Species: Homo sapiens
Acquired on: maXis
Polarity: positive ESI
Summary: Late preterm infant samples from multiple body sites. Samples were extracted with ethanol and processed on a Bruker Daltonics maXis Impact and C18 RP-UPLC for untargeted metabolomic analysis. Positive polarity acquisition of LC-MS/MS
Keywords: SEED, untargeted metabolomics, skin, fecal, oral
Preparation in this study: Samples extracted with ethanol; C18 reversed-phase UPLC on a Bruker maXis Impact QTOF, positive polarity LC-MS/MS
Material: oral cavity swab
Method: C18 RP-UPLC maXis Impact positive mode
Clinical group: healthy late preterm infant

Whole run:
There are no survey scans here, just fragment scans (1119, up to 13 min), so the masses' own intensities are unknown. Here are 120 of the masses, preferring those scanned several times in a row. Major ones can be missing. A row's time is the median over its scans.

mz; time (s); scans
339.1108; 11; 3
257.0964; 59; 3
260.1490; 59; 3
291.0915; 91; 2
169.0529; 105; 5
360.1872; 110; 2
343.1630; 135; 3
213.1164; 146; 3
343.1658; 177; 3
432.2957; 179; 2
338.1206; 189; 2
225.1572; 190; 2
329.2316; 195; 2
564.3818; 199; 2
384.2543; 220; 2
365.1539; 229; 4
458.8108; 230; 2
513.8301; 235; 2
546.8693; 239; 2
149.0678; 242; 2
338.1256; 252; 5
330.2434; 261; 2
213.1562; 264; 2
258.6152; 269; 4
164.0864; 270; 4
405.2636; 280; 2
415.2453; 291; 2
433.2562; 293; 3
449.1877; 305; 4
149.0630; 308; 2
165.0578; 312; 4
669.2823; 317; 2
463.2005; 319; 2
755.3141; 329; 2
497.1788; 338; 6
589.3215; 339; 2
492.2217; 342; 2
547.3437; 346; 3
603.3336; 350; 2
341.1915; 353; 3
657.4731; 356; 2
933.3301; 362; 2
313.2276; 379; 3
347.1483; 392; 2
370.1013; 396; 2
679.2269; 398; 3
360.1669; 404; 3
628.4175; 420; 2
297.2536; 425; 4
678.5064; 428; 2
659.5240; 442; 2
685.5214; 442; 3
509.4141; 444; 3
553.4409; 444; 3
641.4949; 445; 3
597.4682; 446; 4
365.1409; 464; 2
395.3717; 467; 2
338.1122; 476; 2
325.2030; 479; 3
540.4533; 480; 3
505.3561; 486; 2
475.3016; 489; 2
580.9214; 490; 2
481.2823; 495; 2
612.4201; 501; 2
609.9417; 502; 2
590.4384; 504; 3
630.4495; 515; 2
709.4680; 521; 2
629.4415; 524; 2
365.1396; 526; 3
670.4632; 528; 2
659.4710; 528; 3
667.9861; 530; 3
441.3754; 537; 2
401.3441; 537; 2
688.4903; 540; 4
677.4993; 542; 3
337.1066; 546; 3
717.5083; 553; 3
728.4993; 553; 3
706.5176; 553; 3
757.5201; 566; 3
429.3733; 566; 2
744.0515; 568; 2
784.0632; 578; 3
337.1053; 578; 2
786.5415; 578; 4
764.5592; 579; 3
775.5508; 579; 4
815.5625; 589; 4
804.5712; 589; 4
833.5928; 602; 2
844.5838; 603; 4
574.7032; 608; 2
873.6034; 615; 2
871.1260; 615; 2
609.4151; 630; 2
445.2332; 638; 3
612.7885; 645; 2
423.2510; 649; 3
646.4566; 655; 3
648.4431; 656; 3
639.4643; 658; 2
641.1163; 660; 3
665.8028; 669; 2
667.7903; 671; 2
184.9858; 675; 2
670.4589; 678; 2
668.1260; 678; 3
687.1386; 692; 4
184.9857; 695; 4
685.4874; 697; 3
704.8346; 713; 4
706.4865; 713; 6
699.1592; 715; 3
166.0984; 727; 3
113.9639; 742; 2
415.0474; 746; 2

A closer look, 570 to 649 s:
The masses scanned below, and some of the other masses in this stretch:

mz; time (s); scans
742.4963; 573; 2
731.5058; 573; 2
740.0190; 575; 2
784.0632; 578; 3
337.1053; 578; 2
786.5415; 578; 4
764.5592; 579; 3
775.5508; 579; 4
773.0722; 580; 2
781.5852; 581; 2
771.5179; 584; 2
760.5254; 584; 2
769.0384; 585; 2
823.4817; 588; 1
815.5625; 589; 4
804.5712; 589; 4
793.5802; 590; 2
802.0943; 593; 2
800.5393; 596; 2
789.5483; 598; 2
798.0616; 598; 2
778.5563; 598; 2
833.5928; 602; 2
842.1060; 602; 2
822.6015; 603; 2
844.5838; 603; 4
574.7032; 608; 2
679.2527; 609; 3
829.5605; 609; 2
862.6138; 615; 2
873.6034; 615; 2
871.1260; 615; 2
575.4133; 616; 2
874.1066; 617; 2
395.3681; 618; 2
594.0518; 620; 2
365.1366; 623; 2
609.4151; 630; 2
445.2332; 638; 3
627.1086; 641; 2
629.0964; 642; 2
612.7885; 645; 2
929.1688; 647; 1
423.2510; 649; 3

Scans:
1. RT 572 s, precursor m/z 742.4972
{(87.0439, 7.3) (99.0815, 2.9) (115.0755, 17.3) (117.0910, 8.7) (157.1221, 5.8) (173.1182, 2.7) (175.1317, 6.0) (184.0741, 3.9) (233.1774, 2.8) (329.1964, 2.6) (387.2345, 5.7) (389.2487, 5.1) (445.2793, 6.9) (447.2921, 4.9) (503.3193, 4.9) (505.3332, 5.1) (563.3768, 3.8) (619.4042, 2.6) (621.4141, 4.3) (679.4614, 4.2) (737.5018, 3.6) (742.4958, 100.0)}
Fragments with one fitting formula: 87.0439 C4H7O2+. Formula candidates: C40H73NO9P+ 0.09. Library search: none.

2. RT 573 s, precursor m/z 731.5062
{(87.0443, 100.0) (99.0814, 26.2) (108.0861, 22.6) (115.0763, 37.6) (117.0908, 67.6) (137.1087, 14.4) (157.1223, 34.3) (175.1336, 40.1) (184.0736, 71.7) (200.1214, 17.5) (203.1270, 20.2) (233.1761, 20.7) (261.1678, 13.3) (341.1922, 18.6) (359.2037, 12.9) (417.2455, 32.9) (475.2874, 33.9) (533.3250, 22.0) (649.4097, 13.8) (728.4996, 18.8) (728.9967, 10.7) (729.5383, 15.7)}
Fragments with one fitting formula: 137.1087 C8H13N2+, 87.0443 C4H7O2+. Formula: undetermined. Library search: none.

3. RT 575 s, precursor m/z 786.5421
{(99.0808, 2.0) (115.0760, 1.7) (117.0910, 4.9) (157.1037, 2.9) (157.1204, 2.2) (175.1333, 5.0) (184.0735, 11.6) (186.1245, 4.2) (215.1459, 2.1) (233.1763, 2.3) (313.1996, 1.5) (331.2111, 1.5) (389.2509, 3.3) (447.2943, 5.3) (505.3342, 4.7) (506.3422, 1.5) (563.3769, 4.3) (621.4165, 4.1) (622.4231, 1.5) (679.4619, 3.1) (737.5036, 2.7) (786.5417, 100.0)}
Best ion formula, uncertain: C44H78NNaO7P+. Another ion of the same compound would help confirm this.
Peak formulas, by exact mass: 99.0808: C6H11O+; 115.0760: C6H11O2+; 117.0910: C6H13O2+; 175.1333: C9H19O3+; 186.1245: C11H17NNa+; 215.1459: C15H19O+; 233.1763: C12H25O4+; 786.5417: C44H78NNaO7P+ precursor

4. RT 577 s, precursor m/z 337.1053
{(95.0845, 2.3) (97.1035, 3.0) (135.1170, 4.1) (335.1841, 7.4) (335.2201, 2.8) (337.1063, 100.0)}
Best ion formula, uncertain: C18H18NaO5+. This scan alone may not settle the call.

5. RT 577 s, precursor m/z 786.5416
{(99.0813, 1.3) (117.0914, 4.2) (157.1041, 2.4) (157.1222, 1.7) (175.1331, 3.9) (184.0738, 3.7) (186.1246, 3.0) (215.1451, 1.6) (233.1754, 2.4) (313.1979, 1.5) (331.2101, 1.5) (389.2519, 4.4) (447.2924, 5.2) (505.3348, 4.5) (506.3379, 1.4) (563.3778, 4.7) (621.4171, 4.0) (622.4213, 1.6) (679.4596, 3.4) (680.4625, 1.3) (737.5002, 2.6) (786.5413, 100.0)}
Probably PC O-36:6, C44H78NO7P, as [M+Na]+. Another ion of the same compound would help confirm this.
Peak formulas, by exact mass: 99.0813: C6H11O+; 117.0914: C6H13O2+; 157.1222: C9H17O2+; 175.1331: C9H19O3+; 186.1246: C11H17NNa+; 215.1451: C15H19O+; 233.1754: C12H25O4+; 786.5413: C44H78NNaO7P+ precursor

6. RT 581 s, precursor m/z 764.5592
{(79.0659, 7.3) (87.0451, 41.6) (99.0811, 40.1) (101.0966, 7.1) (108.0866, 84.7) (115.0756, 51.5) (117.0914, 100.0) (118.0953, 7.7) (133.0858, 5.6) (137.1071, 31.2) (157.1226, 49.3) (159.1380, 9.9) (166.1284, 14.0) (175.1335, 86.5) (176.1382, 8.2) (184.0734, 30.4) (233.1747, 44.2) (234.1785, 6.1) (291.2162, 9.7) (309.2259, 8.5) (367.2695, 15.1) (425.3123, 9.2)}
Comes out with scan 5, and together they fit one molecule, C44H78NO7P, as [M+Na]+ there and [M+H]+ here. Probably PC O-36:6, C44H78NO7P, as [M+H]+. This scan alone may not settle the call.
Peak formulas, by exact mass: 87.0451: C4H7O2+; 99.0811: C6H11O+; 101.0966: C6H13O+; 115.0756: C6H11O2+; 117.0914: C6H13O2+; 157.1226: C9H17O2+; 159.1380: C9H19O2+; 175.1335: C9H19O3+; 184.0734: C5H15NO4P+; 233.1747: C12H25O4+

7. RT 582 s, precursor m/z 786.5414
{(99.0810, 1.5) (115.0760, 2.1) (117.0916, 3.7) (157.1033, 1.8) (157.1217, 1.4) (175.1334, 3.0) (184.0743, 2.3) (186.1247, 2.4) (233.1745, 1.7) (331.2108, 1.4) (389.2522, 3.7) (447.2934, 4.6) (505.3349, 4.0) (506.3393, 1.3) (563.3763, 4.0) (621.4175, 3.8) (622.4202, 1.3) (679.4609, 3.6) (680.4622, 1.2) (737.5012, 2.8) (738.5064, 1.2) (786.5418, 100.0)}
A weak lead: PC O-36:6, C44H78NO7P, [M+Na]+. Another ion of the same compound would help confirm this.
Peak formulas, by exact mass: 99.0810: C6H11O+; 115.0760: C6H11O2+; 117.0916: C6H13O2+; 157.1033: C12H13+; 157.1217: C9H17O2+; 175.1334: C9H19O3+; 186.1247: C11H17NNa+; 233.1745: C12H25O4+; 786.5418: C44H78NNaO7P+ precursor

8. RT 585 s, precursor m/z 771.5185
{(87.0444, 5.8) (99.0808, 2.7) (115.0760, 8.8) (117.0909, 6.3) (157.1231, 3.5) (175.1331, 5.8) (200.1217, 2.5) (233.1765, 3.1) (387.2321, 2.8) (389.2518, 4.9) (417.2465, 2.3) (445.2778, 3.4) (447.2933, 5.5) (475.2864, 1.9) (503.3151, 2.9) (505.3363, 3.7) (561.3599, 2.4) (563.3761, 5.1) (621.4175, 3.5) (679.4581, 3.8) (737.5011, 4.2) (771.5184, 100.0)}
Fragments with one fitting formula: 87.0444 C4H7O2+. Formula: undetermined. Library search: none.

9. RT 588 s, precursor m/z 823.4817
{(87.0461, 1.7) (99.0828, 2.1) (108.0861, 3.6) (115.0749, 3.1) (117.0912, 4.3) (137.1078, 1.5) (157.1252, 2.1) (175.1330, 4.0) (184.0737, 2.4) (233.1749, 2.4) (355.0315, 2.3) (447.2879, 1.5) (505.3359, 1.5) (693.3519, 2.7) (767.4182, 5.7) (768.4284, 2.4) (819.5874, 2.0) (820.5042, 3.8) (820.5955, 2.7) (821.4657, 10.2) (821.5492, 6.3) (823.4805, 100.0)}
Mass differences fit C4H8 to 767.4182. Fragments with one fitting formula: 87.0461 C4H7O2+. Formula: undetermined. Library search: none.

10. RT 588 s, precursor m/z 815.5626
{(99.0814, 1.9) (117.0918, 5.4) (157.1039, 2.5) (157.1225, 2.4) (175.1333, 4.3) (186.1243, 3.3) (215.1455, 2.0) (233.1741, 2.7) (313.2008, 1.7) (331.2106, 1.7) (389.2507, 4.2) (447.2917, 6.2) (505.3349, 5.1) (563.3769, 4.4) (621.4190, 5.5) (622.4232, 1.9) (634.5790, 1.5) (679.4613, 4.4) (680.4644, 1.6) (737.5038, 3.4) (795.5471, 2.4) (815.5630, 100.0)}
Best ion formula, uncertain: C46H81NaO8P+. Another ion of the same compound would help confirm this.
Peak formulas, by exact mass: 99.0814: C6H11O+; 117.0918: C6H13O2+; 157.1225: C9H17O2+; 175.1333: C9H19O3+; 215.1455: C15H19O+; 233.1741: C12H25O4+; 815.5630: C46H81NaO8P+ precursor

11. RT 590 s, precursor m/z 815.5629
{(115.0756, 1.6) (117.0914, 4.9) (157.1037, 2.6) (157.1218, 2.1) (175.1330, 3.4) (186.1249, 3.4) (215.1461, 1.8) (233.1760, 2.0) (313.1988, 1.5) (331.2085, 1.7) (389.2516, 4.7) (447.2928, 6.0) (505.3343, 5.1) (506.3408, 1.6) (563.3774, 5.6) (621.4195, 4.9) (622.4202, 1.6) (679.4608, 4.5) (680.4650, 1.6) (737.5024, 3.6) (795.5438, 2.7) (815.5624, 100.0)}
Best ion formula, uncertain: C46H81NaO8P+. Another ion of the same compound would help confirm this.

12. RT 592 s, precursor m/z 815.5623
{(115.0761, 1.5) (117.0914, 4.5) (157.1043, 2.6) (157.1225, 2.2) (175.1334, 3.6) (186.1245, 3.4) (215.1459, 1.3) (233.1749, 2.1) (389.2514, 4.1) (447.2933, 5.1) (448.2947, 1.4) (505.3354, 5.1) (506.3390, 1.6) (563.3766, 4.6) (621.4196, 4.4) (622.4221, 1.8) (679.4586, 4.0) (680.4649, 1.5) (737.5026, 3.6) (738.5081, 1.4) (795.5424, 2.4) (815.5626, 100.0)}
Best ion formula, uncertain: C46H81NaO8P+. Another ion of the same compound would help confirm this.

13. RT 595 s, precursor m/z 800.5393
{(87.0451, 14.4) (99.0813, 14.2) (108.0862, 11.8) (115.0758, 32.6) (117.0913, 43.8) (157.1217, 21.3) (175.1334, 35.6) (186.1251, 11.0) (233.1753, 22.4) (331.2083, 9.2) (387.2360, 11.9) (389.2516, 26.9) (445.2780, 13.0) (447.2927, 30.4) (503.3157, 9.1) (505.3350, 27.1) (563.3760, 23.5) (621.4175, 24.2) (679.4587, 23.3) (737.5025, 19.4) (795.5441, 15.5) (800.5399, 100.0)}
Fragments with one fitting formula: 87.0451 C4H7O2+. Formula: undetermined. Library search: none.

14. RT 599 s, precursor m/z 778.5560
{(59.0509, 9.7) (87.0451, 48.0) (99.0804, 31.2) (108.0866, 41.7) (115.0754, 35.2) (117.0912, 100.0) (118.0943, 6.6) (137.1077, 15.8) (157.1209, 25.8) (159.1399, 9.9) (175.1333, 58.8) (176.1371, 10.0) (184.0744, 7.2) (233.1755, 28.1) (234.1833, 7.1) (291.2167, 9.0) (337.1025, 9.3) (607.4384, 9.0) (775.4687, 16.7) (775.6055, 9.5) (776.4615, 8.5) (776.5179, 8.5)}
Fragments with one fitting formula: 159.1399 C9H19O2+, 87.0451 C4H7O2+, 59.0509 C3H7O+. Formula: undetermined. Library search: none.

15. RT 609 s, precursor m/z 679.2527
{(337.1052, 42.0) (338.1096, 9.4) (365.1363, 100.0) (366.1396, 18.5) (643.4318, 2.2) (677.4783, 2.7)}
Formula candidates: C40H39O10+ 0.12. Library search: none.

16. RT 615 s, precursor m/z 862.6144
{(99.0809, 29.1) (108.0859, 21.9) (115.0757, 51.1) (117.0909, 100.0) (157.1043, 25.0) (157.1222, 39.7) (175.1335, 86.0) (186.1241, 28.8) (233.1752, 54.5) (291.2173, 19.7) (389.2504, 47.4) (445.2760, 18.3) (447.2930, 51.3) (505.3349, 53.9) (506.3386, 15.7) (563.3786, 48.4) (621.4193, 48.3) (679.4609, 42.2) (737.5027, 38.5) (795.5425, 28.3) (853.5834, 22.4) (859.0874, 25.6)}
Formula: undetermined. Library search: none.

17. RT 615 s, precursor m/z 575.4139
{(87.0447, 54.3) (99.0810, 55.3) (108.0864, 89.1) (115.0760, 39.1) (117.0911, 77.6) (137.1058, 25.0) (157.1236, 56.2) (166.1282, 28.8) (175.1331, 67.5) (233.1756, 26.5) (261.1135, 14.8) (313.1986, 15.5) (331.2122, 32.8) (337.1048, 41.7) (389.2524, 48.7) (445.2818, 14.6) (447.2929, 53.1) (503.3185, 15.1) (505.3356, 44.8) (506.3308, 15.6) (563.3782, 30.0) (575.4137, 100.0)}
Fragments with one fitting formula: 87.0447 C4H7O2+. Formula: undetermined. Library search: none.

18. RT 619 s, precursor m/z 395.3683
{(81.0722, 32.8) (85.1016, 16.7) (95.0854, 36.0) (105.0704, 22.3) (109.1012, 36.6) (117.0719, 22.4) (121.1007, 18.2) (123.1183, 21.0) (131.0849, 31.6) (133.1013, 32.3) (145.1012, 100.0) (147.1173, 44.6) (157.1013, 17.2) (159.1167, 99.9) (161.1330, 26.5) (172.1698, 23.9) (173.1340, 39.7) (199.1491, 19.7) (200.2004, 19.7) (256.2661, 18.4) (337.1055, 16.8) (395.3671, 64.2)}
Best ion formula, uncertain: C29H47+. Likely class: Steroids and steroid derivatives.
Chance of each structure: Ikshusterol, CCC(CCC(C)C1CCC2C3C(O)C=C4CC(O)CCC4(C)C3CCC12C)C(C)C as [M+H-2H2O]+, p=19%; Stigmast-4-ene-3,6-diol, CCC(CCC(C)C1CCC2C3CC(O)C4=CC(O)CCC4(C)C3CCC12C)C(C)C as [M+H-2H2O]+, p=4%; CCC(CCC(C)C1CCC2C3C=CC4=CC=CCC4(C)C3CCC12C)C(C)C as [M+H]+, p=4%; something else, p=73%
Peak formulas, by exact mass: 85.1016: C6H13+; 95.0854: C7H11+; 105.0704: C8H9+; 109.1012: C8H13+; 117.0719: C9H9+; 121.1007: C9H13+; 123.1183: C9H15+; 131.0849: C10H11+; 133.1013: C10H13+; 145.1012: C11H13+; 147.1173: C11H15+; 157.1013: C12H13+; 159.1167: C12H15+; 161.1330: C12H17+; 173.1340: C13H17+; 199.1491: C15H19+; 395.3671: C29H47+ precursor

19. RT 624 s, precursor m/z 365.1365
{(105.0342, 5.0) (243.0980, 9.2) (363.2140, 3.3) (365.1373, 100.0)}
[M+Na]+ of C20H22O5; a weak lead is Di(propylene glycol) dibenzoate, CC(COCC(C)OC(=O)c1ccccc1)OC(=O)c1ccccc1 or something close to it.
Chance of each structure for C20H22O5 [M+Na]+: Di(propylene glycol) dibenzoate, CC(COCC(C)OC(=O)c1ccccc1)OC(=O)c1ccccc1, p=23%; [2-(benzoyloxymethyl)-2-(hydroxymethyl)butyl] benzoate, CCC(CO)(COC(=O)c1ccccc1)COC(=O)c1ccccc1, p=11%; 3-(3-benzoyloxypropoxy)propyl benzoate, O=C(OCCCOCCCOC(=O)c1ccccc1)c1ccccc1, p=7%; 1-(1-benzoyloxypropoxy)propyl benzoate, CCC(OC(=O)c1ccccc1)OC(CC)OC(=O)c1ccccc1, p=5%; 2-(2-benzoyloxypropoxy)propyl benzoate, CC(COC(=O)c1ccccc1)OCC(C)OC(=O)c1ccccc1, p=4%; something else, p=50%
Peak formulas, by exact mass: 105.0342: C7H5O+; 243.0980: C13H16NaO3+; 365.1373: C20H22NaO5+ precursor

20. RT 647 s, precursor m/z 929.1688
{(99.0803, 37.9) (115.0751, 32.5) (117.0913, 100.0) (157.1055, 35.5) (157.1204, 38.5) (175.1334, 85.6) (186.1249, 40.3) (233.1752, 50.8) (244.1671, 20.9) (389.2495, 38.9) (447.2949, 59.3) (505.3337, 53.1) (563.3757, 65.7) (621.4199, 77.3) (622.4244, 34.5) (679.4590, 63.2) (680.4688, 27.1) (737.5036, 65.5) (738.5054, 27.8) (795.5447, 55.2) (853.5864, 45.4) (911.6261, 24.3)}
Formula: undetermined. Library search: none.

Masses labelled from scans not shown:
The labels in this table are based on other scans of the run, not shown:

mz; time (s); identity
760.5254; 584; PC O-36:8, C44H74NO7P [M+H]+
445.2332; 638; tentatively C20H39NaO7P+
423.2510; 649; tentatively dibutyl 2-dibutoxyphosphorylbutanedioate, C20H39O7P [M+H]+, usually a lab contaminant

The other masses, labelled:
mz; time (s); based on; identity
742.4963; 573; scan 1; unlabelled
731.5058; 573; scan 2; unlabelled
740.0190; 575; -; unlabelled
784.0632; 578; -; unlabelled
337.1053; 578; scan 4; tentatively C18H18NaO5+
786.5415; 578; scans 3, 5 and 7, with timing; probably [M+Na]+ of the molecule that gives 764.5592 (likely PC O-36:6)
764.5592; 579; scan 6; likely PC O-36:6, C44H78NO7P [M+H]+
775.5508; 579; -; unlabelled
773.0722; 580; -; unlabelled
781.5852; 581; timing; probably [M+NH4]+ of the molecule that gives 764.5592 (likely PC O-36:6)
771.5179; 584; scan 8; unlabelled
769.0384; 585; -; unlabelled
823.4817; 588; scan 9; unlabelled
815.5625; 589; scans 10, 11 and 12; tentatively C46H81NaO8P+
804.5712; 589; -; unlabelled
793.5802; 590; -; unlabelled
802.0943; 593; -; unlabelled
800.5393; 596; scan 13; unlabelled
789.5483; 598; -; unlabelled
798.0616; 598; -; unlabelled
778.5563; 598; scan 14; unlabelled
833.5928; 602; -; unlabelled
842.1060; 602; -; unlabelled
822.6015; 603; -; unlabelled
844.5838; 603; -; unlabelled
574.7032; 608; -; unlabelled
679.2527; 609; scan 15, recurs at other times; unlabelled (perhaps background, or a peak's tail)
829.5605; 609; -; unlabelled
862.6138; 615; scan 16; unlabelled
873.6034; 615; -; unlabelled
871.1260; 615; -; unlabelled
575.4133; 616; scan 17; unlabelled
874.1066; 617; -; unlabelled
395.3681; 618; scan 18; tentatively C29H47+
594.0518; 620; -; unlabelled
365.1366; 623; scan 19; tentatively Di(propylene glycol) dibenzoate or an isomer, C20H22O5 [M+Na]+, usually a lab contaminant
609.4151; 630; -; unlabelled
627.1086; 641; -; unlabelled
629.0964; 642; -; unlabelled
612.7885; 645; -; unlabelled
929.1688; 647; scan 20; unlabelled

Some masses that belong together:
- At 579 s, 3 masses probably come from one molecule, likely PC O-36:6 (C44H78NO7P): 764.5592 [M+H]+, 786.5415 [M+Na]+ and 781.5852 [M+NH4]+.